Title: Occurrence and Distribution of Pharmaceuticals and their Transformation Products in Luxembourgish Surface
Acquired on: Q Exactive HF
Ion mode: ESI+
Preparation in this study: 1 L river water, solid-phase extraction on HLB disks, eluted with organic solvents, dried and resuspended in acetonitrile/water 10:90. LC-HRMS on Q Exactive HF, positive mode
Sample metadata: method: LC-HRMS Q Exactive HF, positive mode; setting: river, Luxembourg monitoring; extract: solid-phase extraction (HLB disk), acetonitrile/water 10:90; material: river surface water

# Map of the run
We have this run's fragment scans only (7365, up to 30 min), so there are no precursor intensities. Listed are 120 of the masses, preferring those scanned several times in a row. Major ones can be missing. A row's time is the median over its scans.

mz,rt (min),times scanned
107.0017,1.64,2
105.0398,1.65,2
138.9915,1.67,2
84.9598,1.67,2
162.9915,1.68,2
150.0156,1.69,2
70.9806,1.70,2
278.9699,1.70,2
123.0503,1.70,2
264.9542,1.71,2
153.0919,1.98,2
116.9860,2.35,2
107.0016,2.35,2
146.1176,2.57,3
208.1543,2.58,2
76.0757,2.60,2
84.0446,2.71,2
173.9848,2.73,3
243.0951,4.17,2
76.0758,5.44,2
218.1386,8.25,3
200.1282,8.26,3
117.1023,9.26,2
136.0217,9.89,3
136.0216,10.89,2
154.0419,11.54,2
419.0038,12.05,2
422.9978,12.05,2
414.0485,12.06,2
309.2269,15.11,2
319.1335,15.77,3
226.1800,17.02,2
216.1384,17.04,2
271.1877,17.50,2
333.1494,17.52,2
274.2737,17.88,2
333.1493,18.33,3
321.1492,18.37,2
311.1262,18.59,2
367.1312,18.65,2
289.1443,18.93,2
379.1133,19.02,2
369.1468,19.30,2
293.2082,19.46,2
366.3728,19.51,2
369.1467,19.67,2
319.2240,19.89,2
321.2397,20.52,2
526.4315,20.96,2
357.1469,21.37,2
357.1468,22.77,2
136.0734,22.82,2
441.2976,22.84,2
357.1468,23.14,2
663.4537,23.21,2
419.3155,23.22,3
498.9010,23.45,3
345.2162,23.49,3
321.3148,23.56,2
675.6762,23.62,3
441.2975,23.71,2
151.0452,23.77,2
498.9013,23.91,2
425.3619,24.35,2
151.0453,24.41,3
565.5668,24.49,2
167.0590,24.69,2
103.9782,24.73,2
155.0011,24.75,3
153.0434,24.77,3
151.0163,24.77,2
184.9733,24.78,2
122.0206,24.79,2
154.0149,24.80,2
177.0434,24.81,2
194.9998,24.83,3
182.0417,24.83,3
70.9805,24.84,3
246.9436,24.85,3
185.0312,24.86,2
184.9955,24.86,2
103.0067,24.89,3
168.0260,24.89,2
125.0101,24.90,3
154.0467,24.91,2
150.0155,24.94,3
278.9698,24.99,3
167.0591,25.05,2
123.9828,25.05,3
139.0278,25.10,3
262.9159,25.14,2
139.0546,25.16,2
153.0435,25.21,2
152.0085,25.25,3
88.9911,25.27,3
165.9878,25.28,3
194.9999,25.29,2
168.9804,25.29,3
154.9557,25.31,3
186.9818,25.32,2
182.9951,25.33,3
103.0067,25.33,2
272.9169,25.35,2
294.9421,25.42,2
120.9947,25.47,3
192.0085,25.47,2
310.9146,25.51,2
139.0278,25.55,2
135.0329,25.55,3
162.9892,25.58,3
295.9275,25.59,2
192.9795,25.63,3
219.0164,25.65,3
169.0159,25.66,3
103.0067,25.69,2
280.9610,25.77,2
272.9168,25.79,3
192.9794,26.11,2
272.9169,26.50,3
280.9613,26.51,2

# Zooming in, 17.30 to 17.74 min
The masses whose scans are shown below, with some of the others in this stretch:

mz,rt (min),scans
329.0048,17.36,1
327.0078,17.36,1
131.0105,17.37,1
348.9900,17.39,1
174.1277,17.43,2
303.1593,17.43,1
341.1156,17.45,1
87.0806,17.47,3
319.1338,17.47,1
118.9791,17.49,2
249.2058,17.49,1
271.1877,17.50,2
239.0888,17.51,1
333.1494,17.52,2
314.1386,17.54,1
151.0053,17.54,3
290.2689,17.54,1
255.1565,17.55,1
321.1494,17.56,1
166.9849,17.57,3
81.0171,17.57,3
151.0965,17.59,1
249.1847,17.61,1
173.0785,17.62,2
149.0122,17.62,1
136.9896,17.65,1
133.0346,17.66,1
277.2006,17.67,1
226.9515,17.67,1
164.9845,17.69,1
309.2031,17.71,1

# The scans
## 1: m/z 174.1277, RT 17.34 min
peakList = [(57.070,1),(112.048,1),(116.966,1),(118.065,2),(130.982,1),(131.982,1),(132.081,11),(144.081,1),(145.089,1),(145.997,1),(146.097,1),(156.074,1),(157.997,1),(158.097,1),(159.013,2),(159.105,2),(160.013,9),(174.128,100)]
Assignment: C12H16N+; most likely C12H15N as [M+H]+. No structure assigned. Estimated probability 0.76.
Peak assignments: 174.128 C12H16N+ (precursor) | 159.105 C11H13N+• | 158.097 C11H12N+ loss of CH4 | 146.097 C10H12N+ loss of C2H4 | 144.081 C10H10N+ loss of C2H6 | 132.081 C9H10N+ loss of C3H6 | 118.065 C8H8N+ loss of C4H8 | 57.070 C4H9+
Structure candidates for C12H15N [M+H]+, most likely first: 2,2,4-Trimethyl-1,2-dihydroquinoline, CC1=CC(C)(C)Nc2ccccc21: 0.25 | other: 0.75

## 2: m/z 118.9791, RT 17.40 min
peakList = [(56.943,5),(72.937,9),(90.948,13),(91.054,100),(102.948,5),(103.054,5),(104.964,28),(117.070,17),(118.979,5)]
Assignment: Mass differences fit C2H4 to 90.948.

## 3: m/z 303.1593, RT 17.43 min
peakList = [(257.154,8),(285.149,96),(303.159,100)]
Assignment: C18H23O4+; most likely C18H22O4 as [M+H]+. No structure assigned. Estimated probability 0.75.
Peak assignments: 303.159 C18H23O4+ (precursor) | 285.149 C18H21O3+ loss of H2O | 257.154 C17H21O2+ loss of CH2O2
Structure candidates for C18H22O4 [M+H]+, most likely first: CC1(C)CCCC2(C)c3cc(O)c(C(=O)O)cc3C(=O)CC12 (in silico): 0.05 | Compound3 from S.guyanensis, CC1(C)C(=O)CCC2(C)c3cc(O)c(C(=O)O)cc3CCC12: 0.05 | CC1=C2C=C3CCC4C(C)(C)OC(=O)C4(C)C3CC2OC1=O: 0.04 | CC1=CC2c3c(cc(C)c(C(=O)O)c3O)OC(C)(C)C2CC1: 0.03 | other: 0.83

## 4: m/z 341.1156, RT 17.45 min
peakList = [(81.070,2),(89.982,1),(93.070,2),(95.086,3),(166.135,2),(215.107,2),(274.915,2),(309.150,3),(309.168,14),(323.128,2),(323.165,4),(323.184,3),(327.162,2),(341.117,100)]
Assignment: Appears at about the same time as scan 3, and the two masses fit one molecule, C18H22O4, as [M+H]+ there and [M+K]+ here. The ion is then C18H22KO4+.

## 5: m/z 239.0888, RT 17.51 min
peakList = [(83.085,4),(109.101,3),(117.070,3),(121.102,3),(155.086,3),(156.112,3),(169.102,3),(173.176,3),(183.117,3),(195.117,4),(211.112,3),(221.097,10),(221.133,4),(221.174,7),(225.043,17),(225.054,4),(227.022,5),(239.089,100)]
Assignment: By mass alone: 155.086 C12H11+, 109.101 C8H13+, 83.085 C6H11+.

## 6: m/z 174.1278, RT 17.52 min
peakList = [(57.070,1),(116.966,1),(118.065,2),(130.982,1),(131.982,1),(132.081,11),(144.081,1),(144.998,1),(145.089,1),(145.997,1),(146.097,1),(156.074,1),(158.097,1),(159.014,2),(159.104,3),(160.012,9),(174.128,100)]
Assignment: C12H16N+; most likely C12H15N as [M+H]+. No structure assigned. Estimated probability 0.75.
Peak assignments: 174.128 C12H16N+ (precursor) | 159.104 C11H13N+• | 158.097 C11H12N+ loss of CH4 | 146.097 C10H12N+ loss of C2H4 | 145.089 C10H11N+• | 144.081 C10H10N+ loss of C2H6 | 132.081 C9H10N+ loss of C3H6 | 118.065 C8H8N+ loss of C4H8 | 57.070 C4H9+
Structure candidates for C12H15N [M+H]+, most likely first: 2,2,4-Trimethyl-1,2-dihydroquinoline, CC1=CC(C)(C)Nc2ccccc21: 0.25 | other: 0.75

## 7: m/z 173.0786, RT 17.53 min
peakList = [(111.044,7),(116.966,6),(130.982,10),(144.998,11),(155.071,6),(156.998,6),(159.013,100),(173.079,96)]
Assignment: Ion formula probably C6H14NaO4+. Another ion of the same compound would help confirm this.

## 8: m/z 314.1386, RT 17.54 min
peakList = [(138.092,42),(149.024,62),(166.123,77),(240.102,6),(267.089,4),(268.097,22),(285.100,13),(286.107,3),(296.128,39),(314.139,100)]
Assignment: [M+H]+, C18H19NO4, CCN(CC)c1ccc(C(=O)c2ccccc2C(=O)O)c(O)c1, 2-[4-(Diethylamino)-2-hydroxybenzoyl]benzoic acid [level 2].
Peak assignments: 314.139 C18H20NO4+ (precursor) | 296.128 C18H18NO3+ loss of H2O | 286.107 C16H16NO4+ loss of C2H4 | 285.100 C16H15NO4+• | 268.097 C16H14NO3+ loss of C2H6O | 240.102 C15H14NO2+ loss of C3H6O2 | 166.123 C10H16NO+ (piece *c1ccc(N(CC)CC)cc1O) | 149.024 C8H5O3+ (piece *C(=O)c1ccccc1C(=O)O) | 138.092 C8H12NO+

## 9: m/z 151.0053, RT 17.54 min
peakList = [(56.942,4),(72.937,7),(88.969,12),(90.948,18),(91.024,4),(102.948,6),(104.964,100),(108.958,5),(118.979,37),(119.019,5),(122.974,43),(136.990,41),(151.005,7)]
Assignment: Likely iron adduct ion: FeC3H11O3+. Estimated probability 0.97.

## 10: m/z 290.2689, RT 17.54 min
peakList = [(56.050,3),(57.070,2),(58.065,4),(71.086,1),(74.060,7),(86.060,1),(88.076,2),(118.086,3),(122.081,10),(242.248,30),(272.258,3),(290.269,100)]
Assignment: C16H36NO3+; most likely C16H35NO3 as [M+H]+. No structure assigned. Estimated probability 0.90. Likely class: Organonitrogen compounds.
Peak assignments: 290.269 C16H36NO3+ (precursor) | 272.258 C16H34NO2+ loss of H2O | 242.248 C15H32NO+ loss of CH4O2 | 122.081 C4H12NO3+ | 118.086 C5H12NO2+ | 88.076 C4H10NO+ | 86.060 C4H8NO+ | 74.060 C3H8NO+ | 71.086 C5H11+ | 58.065 C3H8N+ | 57.070 C4H9+ | 56.050 C3H6N+
Structure candidates for C16H35NO3 [M+H]+, most likely first: N,N-bis(2-hydroxyethyl)dodecan-1-amine oxide, CCCCCCCCCCCC[N+]([O-])(CCO)CCO: 0.49 | other: 0.51

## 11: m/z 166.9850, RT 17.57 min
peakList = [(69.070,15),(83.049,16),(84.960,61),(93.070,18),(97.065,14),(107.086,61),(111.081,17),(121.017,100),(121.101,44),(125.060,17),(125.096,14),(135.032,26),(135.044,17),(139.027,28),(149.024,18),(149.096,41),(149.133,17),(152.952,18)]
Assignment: Likely inorganic or metal-containing ion. This scan alone may not settle the call. Estimated probability 0.78.

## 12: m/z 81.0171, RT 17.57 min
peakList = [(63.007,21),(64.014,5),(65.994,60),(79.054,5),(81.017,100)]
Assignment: Mass differences fit H2O to 63.007.

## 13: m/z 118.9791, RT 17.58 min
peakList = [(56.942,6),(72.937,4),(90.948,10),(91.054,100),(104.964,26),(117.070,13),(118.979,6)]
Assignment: Mass differences fit C2H4 to 90.948.

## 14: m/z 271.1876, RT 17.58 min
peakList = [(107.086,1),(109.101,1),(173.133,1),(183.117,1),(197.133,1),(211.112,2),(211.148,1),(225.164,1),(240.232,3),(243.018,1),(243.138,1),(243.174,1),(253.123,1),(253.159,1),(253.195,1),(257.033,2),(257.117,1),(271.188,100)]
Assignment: Unassigned.

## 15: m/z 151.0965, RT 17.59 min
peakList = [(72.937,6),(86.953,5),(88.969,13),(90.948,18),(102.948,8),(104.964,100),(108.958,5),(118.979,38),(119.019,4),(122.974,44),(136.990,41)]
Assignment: C6H15O4+; most likely C6H14O4 as [M+H]+. No structure assigned. Some main peaks are unassigned, so the spectrum may be mixed.

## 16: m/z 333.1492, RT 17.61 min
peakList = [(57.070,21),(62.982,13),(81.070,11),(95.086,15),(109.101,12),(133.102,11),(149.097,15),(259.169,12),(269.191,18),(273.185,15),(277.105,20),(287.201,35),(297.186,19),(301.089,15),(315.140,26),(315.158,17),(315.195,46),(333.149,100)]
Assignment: Mass differences fit H2O to 315.140. By mass alone: 149.097 C10H13O+, 133.102 C10H13+, 109.101 C8H13+, 95.086 C7H11+, 81.070 C6H9+, 57.070 C4H9+.

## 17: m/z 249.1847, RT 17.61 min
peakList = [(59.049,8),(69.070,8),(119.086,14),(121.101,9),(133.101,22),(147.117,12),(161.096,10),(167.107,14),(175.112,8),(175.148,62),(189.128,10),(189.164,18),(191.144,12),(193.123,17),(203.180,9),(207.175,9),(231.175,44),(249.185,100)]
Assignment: Composition C16H25O2+; not identified further. Estimated probability 1.00.
Peak assignments: 249.185 C16H25O2+ (precursor) | 231.175 C16H23O+ loss of H2O | 207.175 C14H23O+ loss of C2H2O | 203.180 C15H23+ loss of CH2O2 | 193.123 C12H17O2+ loss of C4H8 | 191.144 C13H19O+ loss of C3H6O | 189.164 C14H21+ loss of C2H4O2 | 189.128 C13H17O+ loss of C3H8O | 175.148 C13H19+ loss of C3H6O2 | 175.112 C12H15O+ loss of C4H10O | 167.107 C10H15O2+ loss of C6H10 | 161.096 C11H13O+ loss of C5H12O | 147.117 C11H15+ | 133.101 C10H13+ | 121.101 C9H13+ | 119.086 C9H11+ | 69.070 C5H9+ | 59.049 C3H7O+

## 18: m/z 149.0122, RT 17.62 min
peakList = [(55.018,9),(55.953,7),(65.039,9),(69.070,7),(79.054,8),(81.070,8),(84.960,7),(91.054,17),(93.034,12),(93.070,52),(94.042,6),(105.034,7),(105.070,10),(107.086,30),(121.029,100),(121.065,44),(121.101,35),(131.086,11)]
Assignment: By mass alone: 55.018 C3H3O+.

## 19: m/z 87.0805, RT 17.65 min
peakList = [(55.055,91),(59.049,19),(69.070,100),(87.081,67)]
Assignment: C5H11O+; most likely C5H10O as [M+H]+. No structure assigned. Estimated probability 0.98. Likely class: Organooxygen compounds.
Peak assignments: 87.081 C5H11O+ (precursor) | 69.070 C5H9+ loss of H2O | 59.049 C3H7O+ loss of C2H4 | 55.055 C4H7+ loss of CH4O
Structure candidates for C5H10O [M+H]+, most likely first: Pentanal, CCCCC=O: 0.37 | Isovaleraldehyde, CC(C)CC=O: 0.07 | 2-methylbutanal, CCC(C)C=O: 0.06 | 2-methyl-3-buten-2-ol, C=CC(C)(C)O: 0.05 | other: 0.45

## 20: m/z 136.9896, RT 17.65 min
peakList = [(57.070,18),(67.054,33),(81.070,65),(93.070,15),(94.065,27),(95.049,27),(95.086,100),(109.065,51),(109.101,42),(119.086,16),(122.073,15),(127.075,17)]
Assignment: Unknown.

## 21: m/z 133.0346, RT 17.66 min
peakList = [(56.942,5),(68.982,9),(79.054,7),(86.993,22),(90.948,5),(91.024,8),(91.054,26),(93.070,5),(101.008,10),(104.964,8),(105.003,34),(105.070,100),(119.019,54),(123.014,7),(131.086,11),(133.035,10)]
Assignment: Likely magnesium adduct ion: MgC3H9O4+. Estimated probability 0.83.

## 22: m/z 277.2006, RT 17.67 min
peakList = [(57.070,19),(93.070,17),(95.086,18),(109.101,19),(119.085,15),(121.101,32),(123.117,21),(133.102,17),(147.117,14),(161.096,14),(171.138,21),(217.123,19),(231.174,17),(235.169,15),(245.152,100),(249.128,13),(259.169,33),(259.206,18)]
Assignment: By mass alone: 147.117 C11H15+, 133.102 C10H13+, 123.117 C9H15+, 95.086 C7H11+, 57.070 C4H9+.

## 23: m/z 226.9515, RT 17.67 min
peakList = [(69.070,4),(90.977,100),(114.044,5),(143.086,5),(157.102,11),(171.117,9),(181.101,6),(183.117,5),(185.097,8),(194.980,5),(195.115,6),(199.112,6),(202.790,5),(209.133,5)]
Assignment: Likely salt cluster ion. Estimated probability 0.97.

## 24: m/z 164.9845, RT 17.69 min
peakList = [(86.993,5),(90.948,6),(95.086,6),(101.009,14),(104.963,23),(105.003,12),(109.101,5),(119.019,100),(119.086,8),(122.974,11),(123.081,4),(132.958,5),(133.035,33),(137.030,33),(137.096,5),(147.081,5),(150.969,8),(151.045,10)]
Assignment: Mass differences fit C2H2O to 122.974, C2H4O2 to 104.963.

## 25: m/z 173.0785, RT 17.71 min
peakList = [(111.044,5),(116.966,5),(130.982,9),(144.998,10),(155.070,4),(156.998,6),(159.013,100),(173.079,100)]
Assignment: Ion formula probably C6H14NaO4+. Another ion of the same compound would help confirm this.

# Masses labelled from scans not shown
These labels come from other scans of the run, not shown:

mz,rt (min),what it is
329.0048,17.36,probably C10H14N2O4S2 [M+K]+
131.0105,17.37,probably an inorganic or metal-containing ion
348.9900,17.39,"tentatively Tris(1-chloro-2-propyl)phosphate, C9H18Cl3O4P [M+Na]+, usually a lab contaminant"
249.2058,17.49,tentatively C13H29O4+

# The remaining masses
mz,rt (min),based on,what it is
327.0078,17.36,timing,"probably [M+H]+ of the molecule that gives 348.9900 (tentatively Tris(1-chloro-2-propyl)phosphate), usually a lab contaminant"
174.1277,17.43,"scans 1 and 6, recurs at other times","probably C12H15N [M+H]+ (perhaps background, or a peak's tail)"
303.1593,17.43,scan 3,probably C18H22O4 [M+H]+
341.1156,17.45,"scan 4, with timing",probably [M+K]+ of the molecule that gives 303.1593 (C18H22O4)
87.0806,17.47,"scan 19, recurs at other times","probably C5H10O [M+H]+ (perhaps background, or a peak's tail)"
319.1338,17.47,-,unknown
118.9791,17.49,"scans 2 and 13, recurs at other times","unknown (perhaps background, or a peak's tail)"
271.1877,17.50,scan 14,unknown
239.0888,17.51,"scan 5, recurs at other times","unknown (perhaps background, or a peak's tail)"
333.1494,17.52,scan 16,unknown
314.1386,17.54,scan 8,"putatively 2-[4-(Diethylamino)-2-hydroxybenzoyl]benzoic acid, C18H19NO4 [M+H]+, usually a lab contaminant"
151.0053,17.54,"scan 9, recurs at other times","probably an iron adduct ion (perhaps background, or a peak's tail)"
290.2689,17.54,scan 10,probably C16H35NO3 [M+H]+
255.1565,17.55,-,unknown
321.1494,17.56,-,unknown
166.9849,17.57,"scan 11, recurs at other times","probably an inorganic or metal-containing ion (perhaps background, or a peak's tail)"
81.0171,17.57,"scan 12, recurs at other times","unknown (perhaps background, or a peak's tail)"
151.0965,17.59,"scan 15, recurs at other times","probably C6H14O4 [M+H]+ (the spectrum may be mixed) (perhaps background, or a peak's tail)"
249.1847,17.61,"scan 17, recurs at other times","C16H25O2+ (perhaps background, or a peak's tail)"
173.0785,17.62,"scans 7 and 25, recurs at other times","tentatively C6H14NaO4+ (perhaps background, or a peak's tail)"
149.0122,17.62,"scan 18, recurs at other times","unknown (perhaps background, or a peak's tail)"
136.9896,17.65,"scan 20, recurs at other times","unknown (perhaps background, or a peak's tail)"
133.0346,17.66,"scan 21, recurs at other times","probably a magnesium adduct ion (perhaps background, or a peak's tail)"
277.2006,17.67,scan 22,unknown
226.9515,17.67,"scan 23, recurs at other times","probably a salt cluster ion (perhaps background, or a peak's tail)"
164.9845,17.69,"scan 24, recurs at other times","unknown (perhaps background, or a peak's tail)"
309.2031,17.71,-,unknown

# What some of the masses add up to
- At 17.39 min, 2 masses probably come from one molecule, tentatively Tris(1-chloro-2-propyl)phosphate (C9H18Cl3O4P), usually a lab contaminant: 348.9900 [M+Na]+ and 327.0078 [M+H]+.
- At 17.43 min, 2 masses probably come from one molecule, C18H22O4: 303.1593 [M+H]+ and 341.1156 [M+K]+.